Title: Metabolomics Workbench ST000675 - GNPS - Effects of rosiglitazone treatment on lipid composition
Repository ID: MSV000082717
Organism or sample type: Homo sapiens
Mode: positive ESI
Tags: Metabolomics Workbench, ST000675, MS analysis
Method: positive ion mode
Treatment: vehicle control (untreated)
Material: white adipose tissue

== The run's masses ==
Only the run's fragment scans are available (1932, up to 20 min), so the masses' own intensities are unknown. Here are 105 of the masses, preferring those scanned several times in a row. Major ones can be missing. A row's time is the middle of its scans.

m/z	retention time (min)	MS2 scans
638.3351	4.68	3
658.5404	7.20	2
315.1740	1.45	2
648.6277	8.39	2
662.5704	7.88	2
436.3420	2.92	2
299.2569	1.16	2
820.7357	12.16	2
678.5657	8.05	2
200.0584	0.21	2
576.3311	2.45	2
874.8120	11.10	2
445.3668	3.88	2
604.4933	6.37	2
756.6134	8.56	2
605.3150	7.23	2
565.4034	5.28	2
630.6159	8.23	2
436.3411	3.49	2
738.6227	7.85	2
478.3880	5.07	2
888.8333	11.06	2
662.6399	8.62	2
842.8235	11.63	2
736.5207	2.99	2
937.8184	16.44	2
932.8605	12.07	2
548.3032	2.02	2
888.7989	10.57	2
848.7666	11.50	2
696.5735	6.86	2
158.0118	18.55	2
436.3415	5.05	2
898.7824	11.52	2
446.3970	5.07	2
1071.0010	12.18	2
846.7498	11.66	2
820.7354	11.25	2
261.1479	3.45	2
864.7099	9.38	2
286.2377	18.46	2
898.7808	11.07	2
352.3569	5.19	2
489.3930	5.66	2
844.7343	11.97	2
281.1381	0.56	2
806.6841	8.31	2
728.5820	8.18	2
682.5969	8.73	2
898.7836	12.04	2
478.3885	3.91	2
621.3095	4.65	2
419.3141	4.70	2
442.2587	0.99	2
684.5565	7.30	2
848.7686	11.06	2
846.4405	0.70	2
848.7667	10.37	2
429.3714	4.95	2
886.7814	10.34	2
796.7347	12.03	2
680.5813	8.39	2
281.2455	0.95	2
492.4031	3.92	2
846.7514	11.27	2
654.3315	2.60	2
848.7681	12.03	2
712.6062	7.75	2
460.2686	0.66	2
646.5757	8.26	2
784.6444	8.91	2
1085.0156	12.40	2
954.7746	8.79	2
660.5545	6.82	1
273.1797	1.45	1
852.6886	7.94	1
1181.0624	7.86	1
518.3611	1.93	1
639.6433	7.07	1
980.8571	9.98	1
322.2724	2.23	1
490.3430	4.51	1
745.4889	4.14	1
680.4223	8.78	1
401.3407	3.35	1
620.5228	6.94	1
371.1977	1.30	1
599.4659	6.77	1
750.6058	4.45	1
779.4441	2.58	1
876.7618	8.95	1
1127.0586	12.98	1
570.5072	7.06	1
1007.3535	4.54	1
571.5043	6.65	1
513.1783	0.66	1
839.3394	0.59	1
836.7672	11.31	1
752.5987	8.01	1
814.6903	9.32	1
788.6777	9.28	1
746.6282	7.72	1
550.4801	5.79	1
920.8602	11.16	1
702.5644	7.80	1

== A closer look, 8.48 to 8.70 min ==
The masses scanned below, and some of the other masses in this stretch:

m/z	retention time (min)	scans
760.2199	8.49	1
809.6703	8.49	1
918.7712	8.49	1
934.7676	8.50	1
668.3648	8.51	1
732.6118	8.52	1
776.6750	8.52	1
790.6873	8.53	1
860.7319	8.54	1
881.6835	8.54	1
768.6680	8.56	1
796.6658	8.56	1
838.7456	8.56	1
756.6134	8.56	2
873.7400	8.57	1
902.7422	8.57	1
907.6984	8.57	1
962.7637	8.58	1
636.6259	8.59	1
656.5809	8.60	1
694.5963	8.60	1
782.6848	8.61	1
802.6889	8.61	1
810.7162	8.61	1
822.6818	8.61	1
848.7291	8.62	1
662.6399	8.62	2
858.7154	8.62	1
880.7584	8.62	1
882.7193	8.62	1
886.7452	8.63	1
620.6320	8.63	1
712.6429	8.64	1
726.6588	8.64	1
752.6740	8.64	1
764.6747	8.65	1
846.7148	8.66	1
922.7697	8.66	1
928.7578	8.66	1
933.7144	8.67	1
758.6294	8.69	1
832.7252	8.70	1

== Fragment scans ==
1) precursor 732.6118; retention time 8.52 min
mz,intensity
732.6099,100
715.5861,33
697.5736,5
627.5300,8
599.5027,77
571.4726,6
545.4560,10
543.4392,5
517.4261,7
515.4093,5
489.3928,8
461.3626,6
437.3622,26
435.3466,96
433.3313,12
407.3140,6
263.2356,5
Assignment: Lipid: TG 42:4 (C45H78O6, [M+NH4]+). Only the total of carbons and double bonds is known.
Annotated peaks:
  732.6099 precursor
  715.5861 C45H79O6+ (NH3 lost)
  697.5736 C45H77O5+ (H2O + NH3 lost)
  627.5300 C41H71O4+
  599.5027 C39H67O4+
  571.4726 C37H63O4+
  545.4560 C35H61O4+
  543.4392 C35H59O4+
  517.4261 C33H57O4+
  515.4093 C33H55O4+
  489.3928 C31H53O4+
  461.3626 C29H49O4+
  437.3622 C27H49O4+
  435.3466 C27H47O4+
  433.3313 C27H45O4+
  407.3140 C25H43O4+
  263.2356 C18H31O+

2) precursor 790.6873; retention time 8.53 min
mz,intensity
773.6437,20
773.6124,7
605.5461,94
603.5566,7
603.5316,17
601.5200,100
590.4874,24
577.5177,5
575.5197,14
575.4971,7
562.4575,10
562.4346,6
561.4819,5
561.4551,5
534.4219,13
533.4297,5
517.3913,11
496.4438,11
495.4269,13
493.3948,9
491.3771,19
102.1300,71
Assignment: Tentative composition C49H92NO6+.
Annotated peaks:
  605.5461 C39H73O4+
  603.5566 C36H75O6+
  603.5316 C39H71O4+
  601.5200 C39H69O4+
  590.4874 C37H66O5+•
  577.5177 C37H69O4+
  562.4575 C35H62O5+•
  561.4551 C35H61O5+

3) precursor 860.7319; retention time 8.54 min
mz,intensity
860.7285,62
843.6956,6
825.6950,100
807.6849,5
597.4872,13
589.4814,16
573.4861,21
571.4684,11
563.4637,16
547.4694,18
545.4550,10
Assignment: Likely formula C53H94O7 ([M+NH4]+, ion C53H98NO7+). Class: Glycerolipids.
Annotated peaks:
  860.7285 precursor
  825.6950 C53H93O6+ (H2O + NH3 lost)
  807.6849 C53H91O5+ (2 H2O + NH3 lost)
  589.4814 C37H65O5+
  573.4861 C37H65O4+
  571.4684 C37H63O4+
  563.4637 C35H63O5+
  547.4694 C35H63O4+
  545.4550 C35H61O4+

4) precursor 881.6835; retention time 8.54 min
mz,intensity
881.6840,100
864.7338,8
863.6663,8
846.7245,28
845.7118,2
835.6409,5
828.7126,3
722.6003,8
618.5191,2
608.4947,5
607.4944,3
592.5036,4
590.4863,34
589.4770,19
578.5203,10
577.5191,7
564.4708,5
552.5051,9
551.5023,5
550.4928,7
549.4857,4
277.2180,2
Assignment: Tentative composition C53H94NaO8+.
Annotated peaks:
  881.6840 precursor
  835.6409 C51H88NaO7+ (C2H6O lost)
  589.4770 C35H66NaO5+
  277.2180 C18H29O2+

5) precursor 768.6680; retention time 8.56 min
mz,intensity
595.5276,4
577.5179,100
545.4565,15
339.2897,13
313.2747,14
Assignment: Tentative composition C46H90NO7+.
Annotated peaks:
  595.5276 C37H71O5+
  577.5179 C37H69O4+
  339.2897 C21H39O3+
  313.2747 C19H37O3+

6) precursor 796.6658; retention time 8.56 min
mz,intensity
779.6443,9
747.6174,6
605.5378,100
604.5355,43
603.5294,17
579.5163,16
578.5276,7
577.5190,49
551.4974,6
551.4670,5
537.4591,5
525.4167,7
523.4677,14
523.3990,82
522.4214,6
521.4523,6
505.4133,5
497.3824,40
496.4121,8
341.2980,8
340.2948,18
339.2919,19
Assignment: Ion formula C47H90NO8+; adduct and structure open. A better scan would help confirm this.
Annotated peaks:
  779.6443 C47H87O8+ (NH3 lost)
  747.6174 C46H83O7+
  577.5190 C37H69O4+
  551.4670 C34H63O5+
  525.4167 C31H57O6+
  523.3990 C31H55O6+
  497.3824 C29H53O6+

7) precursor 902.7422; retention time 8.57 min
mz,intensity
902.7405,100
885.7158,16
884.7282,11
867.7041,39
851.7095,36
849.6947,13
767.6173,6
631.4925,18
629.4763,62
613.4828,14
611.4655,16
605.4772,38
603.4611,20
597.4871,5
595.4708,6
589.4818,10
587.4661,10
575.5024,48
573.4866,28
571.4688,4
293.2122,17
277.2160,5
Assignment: Tentative composition C55H100NO8+.
Annotated peaks:
  902.7405 precursor
  885.7158 C55H97O8+ (NH3 lost)
  884.7282 C55H98NO7+ (H2O lost)
  867.7041 C55H95O7+ (H2O + NH3 lost)
  849.6947 C55H93O6+ (2 H2O + NH3 lost)
  631.4925 C39H67O6+
  629.4763 C39H65O6+
  613.4828 C39H65O5+
  605.4772 C37H65O6+
  603.4611 C37H63O6+
  597.4871 C39H65O4+
  589.4818 C37H65O5+
  587.4661 C37H63O5+
  575.5024 C37H67O4+
  573.4866 C37H65O4+
  571.4688 C37H63O4+
  293.2122 C18H29O3+
  277.2160 C18H29O2+

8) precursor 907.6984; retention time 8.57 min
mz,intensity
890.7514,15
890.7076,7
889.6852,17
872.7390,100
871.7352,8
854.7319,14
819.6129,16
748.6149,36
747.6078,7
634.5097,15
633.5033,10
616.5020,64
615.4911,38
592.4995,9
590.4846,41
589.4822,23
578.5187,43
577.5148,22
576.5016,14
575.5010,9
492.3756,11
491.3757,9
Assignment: Ion formula C55H96NaO8+; adduct and structure open. Class: Glycerolipids. Another ion of the same compound would help confirm this.
Annotated peaks:
  889.6852 C55H94NaO7+ (H2O lost)
  819.6129 C50H84NaO7+ (C5H12O lost)
  633.5033 C37H70NaO6+
  491.3757 C30H51O5+

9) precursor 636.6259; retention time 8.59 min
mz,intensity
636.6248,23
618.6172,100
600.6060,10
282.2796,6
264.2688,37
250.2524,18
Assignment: Lipid: Cer 41:1;O2 (C41H81NO3, [M+H]+).
Annotated peaks:
  636.6248 precursor
  618.6172 C41H80NO2+ (H2O lost)
  600.6060 C41H78NO+ (2 H2O lost)
  282.2796 C18H36NO+
  264.2688 C18H34N+
  250.2524 C17H32N+

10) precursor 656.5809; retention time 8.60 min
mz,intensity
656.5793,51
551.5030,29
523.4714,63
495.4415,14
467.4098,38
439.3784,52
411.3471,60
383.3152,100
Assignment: Level 3: TG 36:0 | C39H74O6 | [M+NH4]+.
Annotated peaks:
  656.5793 precursor
  551.5030 C35H67O4+
  523.4714 C33H63O4+
  495.4415 C31H59O4+
  467.4098 C29H55O4+
  439.3784 C27H51O4+
  411.3471 C25H47O4+
  383.3152 C23H43O4+

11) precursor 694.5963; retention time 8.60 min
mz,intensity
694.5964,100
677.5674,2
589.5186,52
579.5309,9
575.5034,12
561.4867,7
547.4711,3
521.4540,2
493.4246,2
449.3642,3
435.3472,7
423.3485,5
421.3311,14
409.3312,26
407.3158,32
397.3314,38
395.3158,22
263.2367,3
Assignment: triacylglycerol; TG 39:2; C42H76O6; [M+NH4]+. Only the total of carbons and double bonds is known.
Annotated peaks:
  694.5964 precursor
  677.5674 C42H77O6+ (NH3 lost)
  589.5186 C38H69O4+
  579.5309 C37H71O4+
  575.5034 C37H67O4+
  561.4867 C36H65O4+
  547.4711 C35H63O4+
  521.4540 C33H61O4+
  493.4246 C31H57O4+
  449.3642 C28H49O4+
  435.3472 C27H47O4+
  423.3485 C26H47O4+
  421.3311 C26H45O4+
  409.3312 C25H45O4+
  407.3158 C25H43O4+
  397.3314 C24H45O4+
  395.3158 C24H43O4+
  263.2367 C18H31O+

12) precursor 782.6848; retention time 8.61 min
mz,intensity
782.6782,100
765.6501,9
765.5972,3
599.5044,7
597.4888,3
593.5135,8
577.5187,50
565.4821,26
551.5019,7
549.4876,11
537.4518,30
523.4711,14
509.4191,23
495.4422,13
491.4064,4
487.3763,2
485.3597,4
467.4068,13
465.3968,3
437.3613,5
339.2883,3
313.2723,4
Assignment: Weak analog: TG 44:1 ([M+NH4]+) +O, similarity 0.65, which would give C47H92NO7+.

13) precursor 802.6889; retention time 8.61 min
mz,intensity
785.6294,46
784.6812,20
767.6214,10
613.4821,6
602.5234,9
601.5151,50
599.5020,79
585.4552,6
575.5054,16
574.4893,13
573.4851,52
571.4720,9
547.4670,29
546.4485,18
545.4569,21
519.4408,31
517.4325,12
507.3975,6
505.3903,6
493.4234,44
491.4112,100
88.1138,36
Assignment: Ion formula C50H92NO6+; adduct and structure open. Class: Glycerolipids.
Annotated peaks:
  784.6812 C50H90NO5+ (H2O lost)
  601.5151 C39H69O4+
  599.5020 C39H67O4+
  575.5054 C37H67O4+
  573.4851 C37H65O4+
  571.4720 C37H63O4+
  546.4485 C34H60NO4+
  545.4569 C35H61O4+
  519.4408 C33H59O4+
  505.3903 C31H53O5+
  493.4234 C31H57O4+
  491.4112 C31H55O4+

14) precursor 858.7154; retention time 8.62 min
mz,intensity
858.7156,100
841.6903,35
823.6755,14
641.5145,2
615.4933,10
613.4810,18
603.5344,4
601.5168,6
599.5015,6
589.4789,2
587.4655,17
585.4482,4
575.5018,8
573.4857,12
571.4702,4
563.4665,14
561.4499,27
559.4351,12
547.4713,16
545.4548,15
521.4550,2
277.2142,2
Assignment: Tentative composition C53H96NO7+.
Annotated peaks:
  858.7156 precursor
  841.6903 C53H93O7+ (NH3 lost)
  823.6755 C53H91O6+ (H2O + NH3 lost)
  641.5145 C41H69O5+
  613.4810 C39H65O5+
  603.5344 C39H71O4+
  601.5168 C39H69O4+
  599.5015 C39H67O4+
  589.4789 C37H65O5+
  587.4655 C37H63O5+
  585.4482 C37H61O5+
  575.5018 C37H67O4+
  573.4857 C37H65O4+
  571.4702 C37H63O4+
  563.4665 C35H63O5+
  561.4499 C35H61O5+
  559.4351 C35H59O5+
  547.4713 C35H63O4+
  545.4548 C35H61O4+
  521.4550 C33H61O4+
  277.2142 C18H29O2+

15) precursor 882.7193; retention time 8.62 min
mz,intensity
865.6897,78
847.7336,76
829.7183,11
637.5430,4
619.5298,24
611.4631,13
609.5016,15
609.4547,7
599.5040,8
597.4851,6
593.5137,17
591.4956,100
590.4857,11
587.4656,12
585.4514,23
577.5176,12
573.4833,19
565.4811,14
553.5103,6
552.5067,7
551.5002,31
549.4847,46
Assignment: Tentative composition C53H97NNaO7+. Another ion of the same compound would help confirm this.
Annotated peaks:
  865.6897 C53H94NaO7+ (NH3 lost)
  637.5430 C39H73O6+
  611.4631 C37H64NaO5+

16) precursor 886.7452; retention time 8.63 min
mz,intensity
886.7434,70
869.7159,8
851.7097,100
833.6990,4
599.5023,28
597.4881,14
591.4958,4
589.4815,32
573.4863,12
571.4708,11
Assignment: Tentative composition C55H100NO7+.
Annotated peaks:
  886.7434 precursor
  851.7097 C55H95O6+ (H2O + NH3 lost)
  833.6990 C55H93O5+ (2 H2O + NH3 lost)
  599.5023 C39H67O4+
  597.4881 C39H65O4+
  591.4958 C37H67O5+
  589.4815 C37H65O5+
  573.4863 C37H65O4+
  571.4708 C37H63O4+

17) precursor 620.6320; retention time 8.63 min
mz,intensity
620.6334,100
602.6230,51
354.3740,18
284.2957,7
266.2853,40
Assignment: Ion formula C41H82NO2+; adduct and structure open.
Annotated peaks:
  620.6334 precursor
  602.6230 C41H80NO+ (H2O lost)
  354.3740 C23H48NO+
  284.2957 C18H38NO+
  266.2853 C18H36N+

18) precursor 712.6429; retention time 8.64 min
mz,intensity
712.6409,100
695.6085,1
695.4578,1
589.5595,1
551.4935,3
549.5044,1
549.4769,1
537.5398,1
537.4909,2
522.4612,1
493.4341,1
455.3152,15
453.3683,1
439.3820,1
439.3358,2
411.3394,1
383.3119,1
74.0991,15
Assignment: Tentative composition C43H86NO6+.

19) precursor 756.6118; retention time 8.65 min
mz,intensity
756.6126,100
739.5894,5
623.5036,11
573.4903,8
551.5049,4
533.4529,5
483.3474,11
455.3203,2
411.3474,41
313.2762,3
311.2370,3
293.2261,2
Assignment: Lipid: TG 44:6 (C47H78O6, [M+NH4]+).
Annotated peaks:
  756.6126 precursor
  739.5894 C47H79O6+ (NH3 lost)
  623.5036 C41H67O4+
  573.4903 C37H65O4+
  551.5049 C35H67O4+
  533.4529 C34H61O4+
  483.3474 C31H47O4+
  411.3474 C25H47O4+
  311.2370 C22H31O+
  293.2261 C22H29+

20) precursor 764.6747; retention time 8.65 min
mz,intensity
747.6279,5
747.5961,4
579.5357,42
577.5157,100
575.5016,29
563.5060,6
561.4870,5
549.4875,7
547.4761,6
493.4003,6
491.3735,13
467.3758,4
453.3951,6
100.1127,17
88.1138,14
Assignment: Likely formula C47H86O6 ([M+NH4]+, ion C47H90NO6+).
Annotated peaks:
  579.5357 C37H71O4+
  577.5157 C37H69O4+
  575.5016 C37H67O4+
  563.5060 C36H67O4+
  561.4870 C36H65O4+
  549.4875 C35H65O4+
  547.4761 C35H63O4+
  467.3758 C28H51O5+
  453.3951 C28H53O4+

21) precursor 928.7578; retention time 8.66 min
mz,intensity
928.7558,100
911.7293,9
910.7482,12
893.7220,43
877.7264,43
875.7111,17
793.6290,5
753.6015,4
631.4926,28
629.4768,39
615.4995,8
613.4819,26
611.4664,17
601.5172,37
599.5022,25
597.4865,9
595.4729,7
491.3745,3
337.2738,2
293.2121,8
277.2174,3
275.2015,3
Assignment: Ion formula C57H102NO8+; adduct and structure open.
Annotated peaks:
  928.7558 precursor
  911.7293 C57H99O8+ (NH3 lost)
  910.7482 C57H100NO7+ (H2O lost)
  893.7220 C57H97O7+ (H2O + NH3 lost)
  875.7111 C57H95O6+ (2 H2O + NH3 lost)
  753.6015 C48H81O6+
  631.4926 C39H67O6+
  629.4768 C39H65O6+
  615.4995 C39H67O5+
  613.4819 C39H65O5+
  611.4664 C39H63O5+
  601.5172 C39H69O4+
  599.5022 C39H67O4+
  597.4865 C39H65O4+
  595.4729 C39H63O4+
  491.3745 C30H51O5+
  337.2738 C21H37O3+
  293.2121 C18H29O3+
  277.2174 C18H29O2+
  275.2015 C18H27O2+

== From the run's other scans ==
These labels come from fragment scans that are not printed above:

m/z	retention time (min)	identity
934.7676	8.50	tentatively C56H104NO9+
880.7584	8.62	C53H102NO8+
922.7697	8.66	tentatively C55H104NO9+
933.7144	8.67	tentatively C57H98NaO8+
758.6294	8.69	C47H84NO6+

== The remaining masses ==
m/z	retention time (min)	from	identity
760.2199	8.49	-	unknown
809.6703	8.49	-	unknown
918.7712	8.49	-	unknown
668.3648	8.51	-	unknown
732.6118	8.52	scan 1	TG 42:4, C45H78O6 [M+NH4]+
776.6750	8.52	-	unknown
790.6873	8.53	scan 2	tentatively C49H92NO6+
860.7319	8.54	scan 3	probably C53H94O7 [M+NH4]+
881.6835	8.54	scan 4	tentatively C53H94NaO8+
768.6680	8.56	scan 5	tentatively C46H90NO7+
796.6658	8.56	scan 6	probably C47H90NO8+
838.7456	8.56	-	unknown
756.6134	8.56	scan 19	TG 44:6, C47H78O6 [M+NH4]+
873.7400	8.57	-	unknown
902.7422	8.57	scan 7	tentatively C55H100NO8+
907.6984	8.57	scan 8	probably C55H96NaO8+
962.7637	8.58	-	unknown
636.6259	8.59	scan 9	Cer 41:1;O2, C41H81NO3 [M+H]+
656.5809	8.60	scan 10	TG 36:0, C39H74O6 [M+NH4]+
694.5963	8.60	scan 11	TG 39:2, C42H76O6 [M+NH4]+
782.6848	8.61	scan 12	unknown
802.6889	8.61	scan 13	C50H92NO6+
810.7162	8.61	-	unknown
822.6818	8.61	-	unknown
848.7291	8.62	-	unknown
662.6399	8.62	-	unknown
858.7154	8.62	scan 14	tentatively C53H96NO7+
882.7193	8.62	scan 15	tentatively C53H97NNaO7+
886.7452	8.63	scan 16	tentatively C55H100NO7+
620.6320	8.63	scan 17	C41H82NO2+
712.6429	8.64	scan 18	tentatively C43H86NO6+
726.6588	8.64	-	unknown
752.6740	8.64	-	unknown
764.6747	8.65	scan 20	probably C47H86O6 [M+NH4]+
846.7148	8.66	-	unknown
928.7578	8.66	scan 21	C57H102NO8+
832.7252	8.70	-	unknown